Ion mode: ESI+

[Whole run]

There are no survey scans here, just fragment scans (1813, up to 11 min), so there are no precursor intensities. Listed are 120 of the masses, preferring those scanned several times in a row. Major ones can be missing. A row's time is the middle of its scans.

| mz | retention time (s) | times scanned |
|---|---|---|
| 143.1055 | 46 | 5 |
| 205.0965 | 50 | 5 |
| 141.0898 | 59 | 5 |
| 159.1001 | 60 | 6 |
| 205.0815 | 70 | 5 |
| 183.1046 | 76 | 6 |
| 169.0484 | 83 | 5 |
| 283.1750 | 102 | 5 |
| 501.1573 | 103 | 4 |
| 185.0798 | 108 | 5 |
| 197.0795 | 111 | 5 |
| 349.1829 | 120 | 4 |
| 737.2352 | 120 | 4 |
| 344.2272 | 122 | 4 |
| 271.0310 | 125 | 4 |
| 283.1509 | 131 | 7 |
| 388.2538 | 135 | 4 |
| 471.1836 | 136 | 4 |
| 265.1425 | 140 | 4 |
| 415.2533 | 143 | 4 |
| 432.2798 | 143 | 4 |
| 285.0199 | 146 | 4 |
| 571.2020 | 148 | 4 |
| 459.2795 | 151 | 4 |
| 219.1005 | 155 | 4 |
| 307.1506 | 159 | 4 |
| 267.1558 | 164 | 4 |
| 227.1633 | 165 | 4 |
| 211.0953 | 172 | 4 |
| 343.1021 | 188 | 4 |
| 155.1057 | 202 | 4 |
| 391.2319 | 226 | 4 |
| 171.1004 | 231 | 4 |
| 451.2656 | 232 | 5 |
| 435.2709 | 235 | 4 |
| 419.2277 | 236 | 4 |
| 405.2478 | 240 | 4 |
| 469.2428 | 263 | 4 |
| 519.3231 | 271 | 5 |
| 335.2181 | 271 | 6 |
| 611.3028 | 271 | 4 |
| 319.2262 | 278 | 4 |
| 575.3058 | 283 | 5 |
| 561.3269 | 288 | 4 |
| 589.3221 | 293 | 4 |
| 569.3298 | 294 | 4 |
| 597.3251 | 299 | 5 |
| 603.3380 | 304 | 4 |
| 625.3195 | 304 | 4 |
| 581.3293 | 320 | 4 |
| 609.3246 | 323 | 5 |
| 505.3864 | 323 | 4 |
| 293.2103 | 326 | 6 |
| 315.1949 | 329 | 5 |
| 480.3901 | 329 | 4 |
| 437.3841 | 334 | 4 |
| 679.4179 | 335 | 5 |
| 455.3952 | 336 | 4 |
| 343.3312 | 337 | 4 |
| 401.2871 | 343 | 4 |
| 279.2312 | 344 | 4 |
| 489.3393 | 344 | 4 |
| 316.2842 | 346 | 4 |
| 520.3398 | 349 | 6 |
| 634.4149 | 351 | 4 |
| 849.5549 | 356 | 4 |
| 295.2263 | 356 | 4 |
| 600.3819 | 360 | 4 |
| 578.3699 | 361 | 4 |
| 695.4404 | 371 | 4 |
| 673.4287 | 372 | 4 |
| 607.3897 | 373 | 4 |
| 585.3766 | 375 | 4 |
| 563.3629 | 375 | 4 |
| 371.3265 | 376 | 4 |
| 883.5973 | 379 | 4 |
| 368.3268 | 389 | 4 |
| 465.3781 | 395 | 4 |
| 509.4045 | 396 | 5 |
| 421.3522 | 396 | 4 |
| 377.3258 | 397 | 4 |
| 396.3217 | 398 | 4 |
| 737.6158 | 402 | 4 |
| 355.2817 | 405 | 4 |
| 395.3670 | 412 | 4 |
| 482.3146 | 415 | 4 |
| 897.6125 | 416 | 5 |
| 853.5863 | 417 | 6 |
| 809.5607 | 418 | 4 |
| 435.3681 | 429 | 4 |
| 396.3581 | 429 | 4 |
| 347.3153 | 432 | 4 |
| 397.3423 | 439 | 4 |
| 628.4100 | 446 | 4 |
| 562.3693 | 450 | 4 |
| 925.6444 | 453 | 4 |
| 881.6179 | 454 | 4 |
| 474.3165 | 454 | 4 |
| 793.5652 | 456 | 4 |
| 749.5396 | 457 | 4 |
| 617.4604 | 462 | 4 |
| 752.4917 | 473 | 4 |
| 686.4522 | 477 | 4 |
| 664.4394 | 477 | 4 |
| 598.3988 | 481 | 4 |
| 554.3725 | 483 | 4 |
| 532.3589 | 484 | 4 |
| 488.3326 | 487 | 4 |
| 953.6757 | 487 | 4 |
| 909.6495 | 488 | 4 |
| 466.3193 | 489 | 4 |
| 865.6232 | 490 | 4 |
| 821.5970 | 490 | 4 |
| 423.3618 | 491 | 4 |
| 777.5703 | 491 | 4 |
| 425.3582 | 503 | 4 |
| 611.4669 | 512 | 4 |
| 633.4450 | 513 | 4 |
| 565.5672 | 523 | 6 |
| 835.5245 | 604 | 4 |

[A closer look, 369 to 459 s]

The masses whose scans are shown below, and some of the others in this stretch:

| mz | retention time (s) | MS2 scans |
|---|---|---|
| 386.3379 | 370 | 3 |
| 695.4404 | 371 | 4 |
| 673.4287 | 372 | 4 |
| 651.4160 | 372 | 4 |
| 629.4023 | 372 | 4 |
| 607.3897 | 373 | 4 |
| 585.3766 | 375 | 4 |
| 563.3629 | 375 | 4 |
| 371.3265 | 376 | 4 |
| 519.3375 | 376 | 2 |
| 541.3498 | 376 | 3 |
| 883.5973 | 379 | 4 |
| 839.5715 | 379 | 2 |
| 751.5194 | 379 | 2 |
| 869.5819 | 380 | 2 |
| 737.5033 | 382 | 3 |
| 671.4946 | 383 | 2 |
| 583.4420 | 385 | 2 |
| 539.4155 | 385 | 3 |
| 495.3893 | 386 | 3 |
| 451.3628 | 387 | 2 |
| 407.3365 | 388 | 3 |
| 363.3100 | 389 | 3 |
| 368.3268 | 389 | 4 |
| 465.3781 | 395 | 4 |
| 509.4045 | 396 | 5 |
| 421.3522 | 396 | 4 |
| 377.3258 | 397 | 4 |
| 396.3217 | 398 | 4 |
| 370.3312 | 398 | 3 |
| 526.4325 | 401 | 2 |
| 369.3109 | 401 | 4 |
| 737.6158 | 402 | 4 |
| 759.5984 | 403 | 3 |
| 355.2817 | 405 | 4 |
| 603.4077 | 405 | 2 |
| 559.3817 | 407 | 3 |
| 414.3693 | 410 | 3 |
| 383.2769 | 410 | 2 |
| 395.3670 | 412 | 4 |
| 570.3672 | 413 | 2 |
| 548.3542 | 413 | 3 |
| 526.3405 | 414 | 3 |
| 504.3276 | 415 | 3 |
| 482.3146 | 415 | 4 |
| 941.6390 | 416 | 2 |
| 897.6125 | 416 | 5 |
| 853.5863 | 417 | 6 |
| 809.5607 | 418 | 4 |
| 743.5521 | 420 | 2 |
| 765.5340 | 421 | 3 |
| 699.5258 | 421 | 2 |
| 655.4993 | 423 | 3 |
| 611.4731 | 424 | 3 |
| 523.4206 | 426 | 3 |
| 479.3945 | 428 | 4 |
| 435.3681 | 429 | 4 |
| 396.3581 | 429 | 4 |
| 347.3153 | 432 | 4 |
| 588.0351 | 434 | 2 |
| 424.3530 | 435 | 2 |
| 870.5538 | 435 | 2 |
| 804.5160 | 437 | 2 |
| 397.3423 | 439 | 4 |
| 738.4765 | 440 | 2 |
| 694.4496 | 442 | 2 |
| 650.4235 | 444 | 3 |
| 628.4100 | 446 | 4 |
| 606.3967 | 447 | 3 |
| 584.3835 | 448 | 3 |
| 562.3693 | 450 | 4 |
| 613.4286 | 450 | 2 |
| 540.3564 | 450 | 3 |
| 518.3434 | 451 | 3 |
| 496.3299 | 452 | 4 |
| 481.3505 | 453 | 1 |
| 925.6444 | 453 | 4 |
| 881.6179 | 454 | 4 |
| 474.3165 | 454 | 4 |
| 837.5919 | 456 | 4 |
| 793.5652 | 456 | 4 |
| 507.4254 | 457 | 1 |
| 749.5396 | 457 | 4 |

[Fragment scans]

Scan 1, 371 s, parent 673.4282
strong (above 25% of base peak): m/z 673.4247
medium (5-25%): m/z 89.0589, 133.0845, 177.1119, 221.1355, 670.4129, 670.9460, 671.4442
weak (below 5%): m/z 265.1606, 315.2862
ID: By mass alone: 89.0589 C4H9O2+.

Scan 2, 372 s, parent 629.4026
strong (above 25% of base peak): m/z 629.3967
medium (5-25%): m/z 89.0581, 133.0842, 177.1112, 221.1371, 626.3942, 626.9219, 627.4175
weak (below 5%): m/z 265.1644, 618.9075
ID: Unassigned.

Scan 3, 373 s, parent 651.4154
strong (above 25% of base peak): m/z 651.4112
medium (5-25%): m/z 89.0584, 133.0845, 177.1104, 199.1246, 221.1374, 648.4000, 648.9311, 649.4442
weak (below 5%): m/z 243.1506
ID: Unknown.

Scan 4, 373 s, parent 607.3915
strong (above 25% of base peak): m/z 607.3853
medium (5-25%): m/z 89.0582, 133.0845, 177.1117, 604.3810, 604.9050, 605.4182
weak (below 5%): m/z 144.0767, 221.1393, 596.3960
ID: Not annotated.

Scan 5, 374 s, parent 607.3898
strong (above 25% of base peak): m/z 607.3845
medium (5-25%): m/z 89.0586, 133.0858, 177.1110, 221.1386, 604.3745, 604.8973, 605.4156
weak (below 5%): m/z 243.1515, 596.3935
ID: By mass alone: 133.0858 C6H13O3+.

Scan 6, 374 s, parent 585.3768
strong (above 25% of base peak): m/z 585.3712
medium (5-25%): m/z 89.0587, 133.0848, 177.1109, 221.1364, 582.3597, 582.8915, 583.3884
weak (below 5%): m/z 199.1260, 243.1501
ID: Unassigned.

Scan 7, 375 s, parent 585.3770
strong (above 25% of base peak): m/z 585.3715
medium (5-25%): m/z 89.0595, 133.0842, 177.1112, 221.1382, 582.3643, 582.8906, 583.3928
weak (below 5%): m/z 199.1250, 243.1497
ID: By mass alone: 89.0595 C4H9O2+.

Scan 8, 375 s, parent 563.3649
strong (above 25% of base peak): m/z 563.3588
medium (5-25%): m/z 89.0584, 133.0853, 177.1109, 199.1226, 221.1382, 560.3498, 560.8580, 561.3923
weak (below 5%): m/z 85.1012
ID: By mass alone: 85.1012 C6H13+.

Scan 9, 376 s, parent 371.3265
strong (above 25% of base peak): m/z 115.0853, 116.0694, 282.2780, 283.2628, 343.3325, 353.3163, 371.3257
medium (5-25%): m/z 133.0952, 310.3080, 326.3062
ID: Ion formula probably C21H43N2O3+. A better scan would help confirm this. (p = 0.81).
Peak formulas, by exact mass:
282.2780 = C18H36NO+ loss of C3H7NO2
283.2628 = C18H35O2+ loss of C3H8N2O
326.3062 = C20H40NO2+ loss of CH3NO
343.3325 = C20H43N2O2+ loss of CO
353.3163 = C21H41N2O2+ loss of H2O
371.3257 = C21H43N2O3+ (precursor)

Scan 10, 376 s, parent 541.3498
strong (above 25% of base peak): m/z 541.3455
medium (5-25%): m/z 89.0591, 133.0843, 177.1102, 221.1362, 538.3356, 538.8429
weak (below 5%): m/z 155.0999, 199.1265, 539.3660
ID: By mass alone: 89.0591 C4H9O2+.

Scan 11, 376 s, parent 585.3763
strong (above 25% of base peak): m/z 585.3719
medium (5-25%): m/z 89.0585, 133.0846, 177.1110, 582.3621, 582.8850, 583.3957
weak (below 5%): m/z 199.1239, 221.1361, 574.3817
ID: Ion formula probably C33H54NaO7+. A better scan would help confirm this.

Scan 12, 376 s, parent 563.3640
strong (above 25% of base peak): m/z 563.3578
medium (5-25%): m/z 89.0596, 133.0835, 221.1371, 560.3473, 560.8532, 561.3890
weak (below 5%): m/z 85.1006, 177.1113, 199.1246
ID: By mass alone: 89.0596 C4H9O2+, 85.1006 C6H13+.

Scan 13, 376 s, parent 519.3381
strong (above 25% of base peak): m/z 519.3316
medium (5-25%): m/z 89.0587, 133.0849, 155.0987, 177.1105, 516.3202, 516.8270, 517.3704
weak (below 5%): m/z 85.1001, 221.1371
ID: Unknown.

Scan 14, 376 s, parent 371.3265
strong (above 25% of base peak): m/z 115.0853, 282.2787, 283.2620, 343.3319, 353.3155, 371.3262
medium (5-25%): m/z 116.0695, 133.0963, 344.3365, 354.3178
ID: The ion is C21H43N2O3+. (p = 1.00).
Peak formulas, by exact mass:
116.0695 = C5H10NO2+
133.0963 = C5H13N2O2+
282.2787 = C18H36NO+ loss of C3H7NO2
283.2620 = C18H35O2+ loss of C3H8N2O
343.3319 = C20H43N2O2+ loss of CO
353.3155 = C21H41N2O2+ loss of H2O
371.3262 = C21H43N2O3+ (precursor)

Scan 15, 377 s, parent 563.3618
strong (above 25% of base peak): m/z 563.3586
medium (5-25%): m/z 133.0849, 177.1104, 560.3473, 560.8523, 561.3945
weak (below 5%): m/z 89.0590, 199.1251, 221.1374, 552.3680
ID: By mass alone: 89.0590 C4H9O2+.

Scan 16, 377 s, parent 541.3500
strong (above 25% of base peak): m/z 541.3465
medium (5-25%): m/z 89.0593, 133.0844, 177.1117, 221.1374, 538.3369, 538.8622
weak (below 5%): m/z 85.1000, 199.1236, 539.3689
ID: By mass alone: 89.0593 C4H9O2+.

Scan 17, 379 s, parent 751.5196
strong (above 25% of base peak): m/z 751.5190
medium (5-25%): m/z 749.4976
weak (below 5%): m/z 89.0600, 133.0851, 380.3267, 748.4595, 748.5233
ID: Ion formula probably C43H77O6P2+. A better scan would help confirm this.

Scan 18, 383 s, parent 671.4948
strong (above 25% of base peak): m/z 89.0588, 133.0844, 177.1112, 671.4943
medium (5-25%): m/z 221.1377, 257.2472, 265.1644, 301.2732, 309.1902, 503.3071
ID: C34H71O12+; most likely C34H70O12 as [M+H]+. No structure assigned. (p = 0.96).
Peak formulas, by exact mass:
89.0588 = C4H9O2+
177.1112 = C8H17O4+
221.1377 = C10H21O5+
257.2472 = C16H33O2+
265.1644 = C12H25O6+
301.2732 = C18H37O3+
309.1902 = C14H29O7+
503.3071 = C22H47O12+
671.4943 = C34H71O12+ (precursor)
Chance of each structure for C34H70O12 [M+H]+:
0.45 CCCCCCCCCCCCOCCOCCOCCOCCOCCOCCOCCOCCOCCOCCOCCO
0.55 none of these

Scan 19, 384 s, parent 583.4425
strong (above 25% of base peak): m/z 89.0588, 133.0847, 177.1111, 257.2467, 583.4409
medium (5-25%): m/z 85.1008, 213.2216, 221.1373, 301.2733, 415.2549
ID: [M+H]+ of C30H62O10; a weak lead is Polidocanol, CCCCCCCCCCCCOCCOCCOCCOCCOCCOCCOCCOCCOCCO or something close to it. (p = 0.58). Likely class: Organooxygen compounds.
Peak formulas, by exact mass:
85.1008 = C6H13+
89.0588 = C4H9O2+
133.0847 = C6H13O3+
177.1111 = C8H17O4+
213.2216 = C14H29O+
221.1373 = C10H21O5+
257.2467 = C16H33O2+
301.2733 = C18H37O3+
415.2549 = C18H39O10+
583.4409 = C30H63O10+ (precursor)

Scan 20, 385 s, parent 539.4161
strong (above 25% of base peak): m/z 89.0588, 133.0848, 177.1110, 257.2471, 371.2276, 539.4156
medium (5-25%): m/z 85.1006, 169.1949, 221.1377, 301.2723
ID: [M+H]+ of C28H58O9; a weak lead is Octaethylene glycol monododecyl ether, CCCCCCCCCCCCOCCOCCOCCOCCOCCOCCOCCOCCO or something close to it. (p = 0.51).
Peak formulas, by exact mass:
85.1006 = C6H13+
89.0588 = C4H9O2+
133.0848 = C6H13O3+
169.1949 = C12H25+
177.1110 = C8H17O4+
221.1377 = C10H21O5+
257.2471 = C16H33O2+
301.2723 = C18H37O3+
371.2276 = C16H35O9+
539.4156 = C28H59O9+ (precursor)

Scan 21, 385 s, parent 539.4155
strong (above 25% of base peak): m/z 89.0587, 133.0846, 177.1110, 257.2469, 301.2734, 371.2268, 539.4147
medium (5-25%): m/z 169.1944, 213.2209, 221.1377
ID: The ion is C28H59O9+. (p = 0.99).
Peak formulas, by exact mass:
89.0587 = C4H9O2+
169.1944 = C12H25+
177.1110 = C8H17O4+
213.2209 = C14H29O+
221.1377 = C10H21O5+
257.2469 = C16H33O2+
301.2734 = C18H37O3+
371.2268 = C16H35O9+
539.4147 = C28H59O9+ (precursor)

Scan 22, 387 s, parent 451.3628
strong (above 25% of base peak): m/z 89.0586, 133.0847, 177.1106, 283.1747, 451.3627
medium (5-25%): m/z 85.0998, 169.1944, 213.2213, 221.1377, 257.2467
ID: [M+H]+ of C24H50O7; a weak lead is Hexaethylene glycol monododecyl ether, CCCCCCCCCCCCOCCOCCOCCOCCOCCOCCO or something close to it. A better scan would help confirm this. (p = 0.52).
Peak formulas, by exact mass:
169.1944 = C12H25+
213.2213 = C14H29O+
257.2467 = C16H33O2+
283.1747 = C12H27O7+
451.3627 = C24H51O7+ (precursor)

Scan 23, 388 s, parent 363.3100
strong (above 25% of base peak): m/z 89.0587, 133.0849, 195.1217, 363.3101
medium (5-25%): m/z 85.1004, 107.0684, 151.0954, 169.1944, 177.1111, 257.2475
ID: [M+H]+ of C20H42O5; a weak lead is 3,6,9,12-Tetraoxatetracosan-1-ol, CCCCCCCCCCCCOCCOCCOCCOCCO or something close to it. (p = 0.58).
Peak formulas, by exact mass:
85.1004 = C6H13+
151.0954 = C6H15O4+
169.1944 = C12H25+
195.1217 = C8H19O5+
257.2475 = C16H33O2+
363.3101 = C20H43O5+ (precursor)
Chance of each structure for C20H42O5 [M+H]+:
0.41 3,6,9,12-Tetraoxatetracosan-1-ol, CCCCCCCCCCCCOCCOCCOCCOCCO
0.59 none of these

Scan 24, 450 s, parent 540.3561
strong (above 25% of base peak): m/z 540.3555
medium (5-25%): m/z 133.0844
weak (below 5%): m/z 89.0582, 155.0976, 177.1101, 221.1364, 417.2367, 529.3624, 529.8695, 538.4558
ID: Unknown.

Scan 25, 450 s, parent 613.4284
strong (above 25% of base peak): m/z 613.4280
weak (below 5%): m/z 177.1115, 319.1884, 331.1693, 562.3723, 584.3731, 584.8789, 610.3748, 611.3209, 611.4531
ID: The ion is C32H62NaO9+. A better scan would help confirm this.

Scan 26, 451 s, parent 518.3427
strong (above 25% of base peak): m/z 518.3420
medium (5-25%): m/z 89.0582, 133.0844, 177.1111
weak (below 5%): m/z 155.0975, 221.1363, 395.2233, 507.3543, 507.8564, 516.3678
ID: Not annotated.

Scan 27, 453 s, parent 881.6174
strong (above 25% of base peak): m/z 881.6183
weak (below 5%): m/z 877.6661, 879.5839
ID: Ion formula probably C44H90NaO15+. This ion alone may not settle the call.

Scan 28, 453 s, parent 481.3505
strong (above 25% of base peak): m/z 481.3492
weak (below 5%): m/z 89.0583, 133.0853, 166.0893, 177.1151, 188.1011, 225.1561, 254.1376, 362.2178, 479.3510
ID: The ion is C26H50NaO6+. This ion alone may not settle the call.

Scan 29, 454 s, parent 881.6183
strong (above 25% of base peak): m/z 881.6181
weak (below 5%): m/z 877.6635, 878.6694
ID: Ion formula probably C44H90NaO15+. This ion alone may not settle the call.

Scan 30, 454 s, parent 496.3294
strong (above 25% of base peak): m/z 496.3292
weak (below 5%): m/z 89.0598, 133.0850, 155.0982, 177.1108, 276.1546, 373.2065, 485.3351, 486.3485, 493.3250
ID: By mass alone: 89.0598 C4H9O2+.

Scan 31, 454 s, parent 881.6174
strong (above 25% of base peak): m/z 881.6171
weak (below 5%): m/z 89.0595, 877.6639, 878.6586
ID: Ion formula probably C44H90NaO15+. This ion alone may not settle the call.

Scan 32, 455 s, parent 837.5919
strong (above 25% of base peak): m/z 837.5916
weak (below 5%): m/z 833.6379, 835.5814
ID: Ion formula probably C42H86NaO14+. This ion alone may not settle the call.

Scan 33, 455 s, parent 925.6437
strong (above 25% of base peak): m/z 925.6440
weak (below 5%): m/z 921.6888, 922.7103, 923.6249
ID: Ion formula probably C46H94NaO16+. This ion alone may not settle the call.

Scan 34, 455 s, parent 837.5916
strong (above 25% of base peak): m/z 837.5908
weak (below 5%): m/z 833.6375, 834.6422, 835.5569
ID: Ion formula probably C42H86NaO14+. This ion alone may not settle the call.

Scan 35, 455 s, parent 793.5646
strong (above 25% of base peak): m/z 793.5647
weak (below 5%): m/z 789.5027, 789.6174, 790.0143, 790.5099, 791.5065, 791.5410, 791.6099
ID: Ion formula probably C40H82NaO13+. This ion alone may not settle the call.

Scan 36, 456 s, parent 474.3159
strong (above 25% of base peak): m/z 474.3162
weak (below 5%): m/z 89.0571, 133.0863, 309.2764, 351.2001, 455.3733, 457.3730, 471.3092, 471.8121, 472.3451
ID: By mass alone: 133.0863 C6H13O3+.

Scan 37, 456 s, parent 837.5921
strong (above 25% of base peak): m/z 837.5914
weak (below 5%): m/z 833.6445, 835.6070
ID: Ion formula probably C42H86NaO14+. This ion alone may not settle the call.

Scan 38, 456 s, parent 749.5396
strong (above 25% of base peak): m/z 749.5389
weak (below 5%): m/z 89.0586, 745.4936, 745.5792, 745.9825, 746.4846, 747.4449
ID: Ion formula probably C38H78NaO12+. This ion alone may not settle the call.

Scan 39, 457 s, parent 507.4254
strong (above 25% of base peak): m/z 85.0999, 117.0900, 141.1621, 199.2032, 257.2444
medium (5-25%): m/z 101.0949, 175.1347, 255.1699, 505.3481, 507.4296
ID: Ion formula probably C28H59O7+. A better scan would help confirm this. Some main peaks are unassigned, so the spectrum may be mixed.

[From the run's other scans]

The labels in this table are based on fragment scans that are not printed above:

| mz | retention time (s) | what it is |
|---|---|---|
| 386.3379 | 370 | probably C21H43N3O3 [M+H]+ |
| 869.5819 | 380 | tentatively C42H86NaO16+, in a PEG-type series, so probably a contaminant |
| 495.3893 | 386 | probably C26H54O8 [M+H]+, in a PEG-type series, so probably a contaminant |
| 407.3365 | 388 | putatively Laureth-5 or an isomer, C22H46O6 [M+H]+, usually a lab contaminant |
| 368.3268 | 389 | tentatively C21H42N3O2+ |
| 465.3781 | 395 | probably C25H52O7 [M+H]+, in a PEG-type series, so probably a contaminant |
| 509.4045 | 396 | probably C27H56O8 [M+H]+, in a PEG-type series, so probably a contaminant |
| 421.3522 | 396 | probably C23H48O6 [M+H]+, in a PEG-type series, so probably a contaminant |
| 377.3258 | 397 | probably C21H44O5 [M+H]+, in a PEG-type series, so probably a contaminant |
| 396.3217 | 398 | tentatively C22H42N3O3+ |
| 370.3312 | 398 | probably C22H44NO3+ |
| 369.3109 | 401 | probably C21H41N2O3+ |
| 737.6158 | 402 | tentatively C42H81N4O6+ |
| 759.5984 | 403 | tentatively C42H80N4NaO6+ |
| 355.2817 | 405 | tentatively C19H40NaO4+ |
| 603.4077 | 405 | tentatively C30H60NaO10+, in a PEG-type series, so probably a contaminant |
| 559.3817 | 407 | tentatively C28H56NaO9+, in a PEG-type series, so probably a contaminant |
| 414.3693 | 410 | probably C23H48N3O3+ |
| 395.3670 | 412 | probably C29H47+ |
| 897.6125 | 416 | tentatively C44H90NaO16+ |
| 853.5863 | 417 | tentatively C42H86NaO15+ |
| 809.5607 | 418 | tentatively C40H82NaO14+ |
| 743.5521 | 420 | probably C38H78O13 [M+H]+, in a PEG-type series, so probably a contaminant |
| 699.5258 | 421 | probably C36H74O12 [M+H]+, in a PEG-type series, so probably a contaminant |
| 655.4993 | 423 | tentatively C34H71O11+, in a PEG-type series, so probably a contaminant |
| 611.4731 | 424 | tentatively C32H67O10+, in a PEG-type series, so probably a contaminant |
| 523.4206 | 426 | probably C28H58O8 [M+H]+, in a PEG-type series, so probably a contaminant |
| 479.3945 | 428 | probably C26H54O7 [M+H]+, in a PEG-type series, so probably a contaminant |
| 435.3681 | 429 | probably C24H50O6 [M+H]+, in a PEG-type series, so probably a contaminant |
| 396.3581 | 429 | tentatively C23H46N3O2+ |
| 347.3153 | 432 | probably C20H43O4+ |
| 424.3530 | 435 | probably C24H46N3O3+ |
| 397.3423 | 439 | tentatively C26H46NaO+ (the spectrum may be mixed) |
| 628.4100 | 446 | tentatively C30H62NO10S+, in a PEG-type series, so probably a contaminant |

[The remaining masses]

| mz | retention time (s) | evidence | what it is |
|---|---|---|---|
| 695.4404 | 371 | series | probably a PEG-type polymer or detergent, in a series with steps of C2H4O |
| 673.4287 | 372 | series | probably a PEG-type polymer or detergent, in a series with steps of C2H4O |
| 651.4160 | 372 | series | probably a PEG-type polymer or detergent, in a series with steps of C2H4O |
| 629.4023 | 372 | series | probably a PEG-type polymer or detergent, in a series with steps of C2H4O |
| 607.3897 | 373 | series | probably a PEG-type polymer or detergent, in a series with steps of C2H4O |
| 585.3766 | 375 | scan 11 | tentatively C33H54NaO7+, in a PEG-type series, so probably a contaminant |
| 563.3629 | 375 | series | probably a PEG-type polymer or detergent, in a series with steps of C2H4O |
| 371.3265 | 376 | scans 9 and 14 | tentatively C21H43N2O3+ |
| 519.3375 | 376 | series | probably a PEG-type polymer or detergent, in a series with steps of C2H4O |
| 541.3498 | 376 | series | probably a PEG-type polymer or detergent, in a series with steps of C2H4O |
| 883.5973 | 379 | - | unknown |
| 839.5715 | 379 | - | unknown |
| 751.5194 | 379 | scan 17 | tentatively C43H77O6P2+ |
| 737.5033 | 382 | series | probably a PEG-type polymer or detergent, in a series with steps of C2H4O |
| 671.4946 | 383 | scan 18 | probably C34H70O12 [M+H]+, in a PEG-type series, so probably a contaminant |
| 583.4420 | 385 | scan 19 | tentatively Polidocanol or an isomer, C30H62O10 [M+H]+, usually a lab contaminant |
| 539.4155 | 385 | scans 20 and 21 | tentatively Octaethylene glycol monododecyl ether or an isomer, C28H58O9 [M+H]+, usually a lab contaminant |
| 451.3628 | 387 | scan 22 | tentatively Hexaethylene glycol monododecyl ether or an isomer, C24H50O7 [M+H]+, usually a lab contaminant |
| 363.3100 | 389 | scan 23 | tentatively 3,6,9,12-Tetraoxatetracosan-1-ol or an isomer, C20H42O5 [M+H]+, usually a lab contaminant |
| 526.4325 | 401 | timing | probably [M+NH4]+ of the molecule that gives 509.4045 (C27H56O8), in a PEG-type series, so probably a contaminant |
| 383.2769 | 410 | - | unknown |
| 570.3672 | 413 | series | probably a PEG-type polymer or detergent, in a series with steps of C2H4O |
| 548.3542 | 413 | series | probably a PEG-type polymer or detergent, in a series with steps of C2H4O |
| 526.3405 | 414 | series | probably a PEG-type polymer or detergent, in a series with steps of C2H4O |
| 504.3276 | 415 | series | probably a PEG-type polymer or detergent, in a series with steps of C2H4O |
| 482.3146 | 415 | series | probably a PEG-type polymer or detergent, in a series with steps of C2H4O |
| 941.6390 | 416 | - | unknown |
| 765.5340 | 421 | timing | probably [M+Na]+ of the molecule that gives 743.5521 (C38H78O13), in a PEG-type series, so probably a contaminant |
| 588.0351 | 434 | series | probably a PEG-type polymer or detergent, in a series with steps of C2H4O |
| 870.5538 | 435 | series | probably a PEG-type polymer or detergent, in a series with steps of C2H4O |
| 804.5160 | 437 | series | probably a PEG-type polymer or detergent, in a series with steps of C2H4O |
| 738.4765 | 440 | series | probably a PEG-type polymer or detergent, in a series with steps of C2H4O |
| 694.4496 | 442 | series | probably a PEG-type polymer or detergent, in a series with steps of C2H4O |
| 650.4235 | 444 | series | probably a PEG-type polymer or detergent, in a series with steps of C2H4O |
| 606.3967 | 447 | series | probably a PEG-type polymer or detergent, in a series with steps of C2H4O |
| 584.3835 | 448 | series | probably a PEG-type polymer or detergent, in a series with steps of C2H4O |
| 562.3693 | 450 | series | probably a PEG-type polymer or detergent, in a series with steps of C2H4O |
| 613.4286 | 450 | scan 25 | probably C32H62NaO9+ |
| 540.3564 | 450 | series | probably a PEG-type polymer or detergent, in a series with steps of C2H4O |
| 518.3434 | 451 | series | probably a PEG-type polymer or detergent, in a series with steps of C2H4O |
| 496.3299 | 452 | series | probably a PEG-type polymer or detergent, in a series with steps of C2H4O |
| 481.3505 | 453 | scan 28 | probably C26H50NaO6+ |
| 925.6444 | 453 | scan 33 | tentatively C46H94NaO16+ |
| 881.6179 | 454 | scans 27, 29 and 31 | tentatively C44H90NaO15+ |
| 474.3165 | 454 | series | probably a PEG-type polymer or detergent, in a series with steps of C2H4O |
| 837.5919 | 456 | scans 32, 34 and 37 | tentatively C42H86NaO14+ |
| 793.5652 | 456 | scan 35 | tentatively C40H82NaO13+ |
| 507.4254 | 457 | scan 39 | tentatively C28H59O7+ (the spectrum may be mixed) |
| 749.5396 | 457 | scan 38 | tentatively C38H78NaO12+ |

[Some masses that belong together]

- At 396 s, 2 masses probably come from one molecule, C27H56O8, in a PEG-type series, so probably a contaminant: 509.4045 [M+H]+ and 526.4325 [M+NH4]+.
- At 420 s, 2 masses probably come from one molecule, C38H78O13, in a PEG-type series, so probably a contaminant: 743.5521 [M+H]+ and 765.5340 [M+Na]+.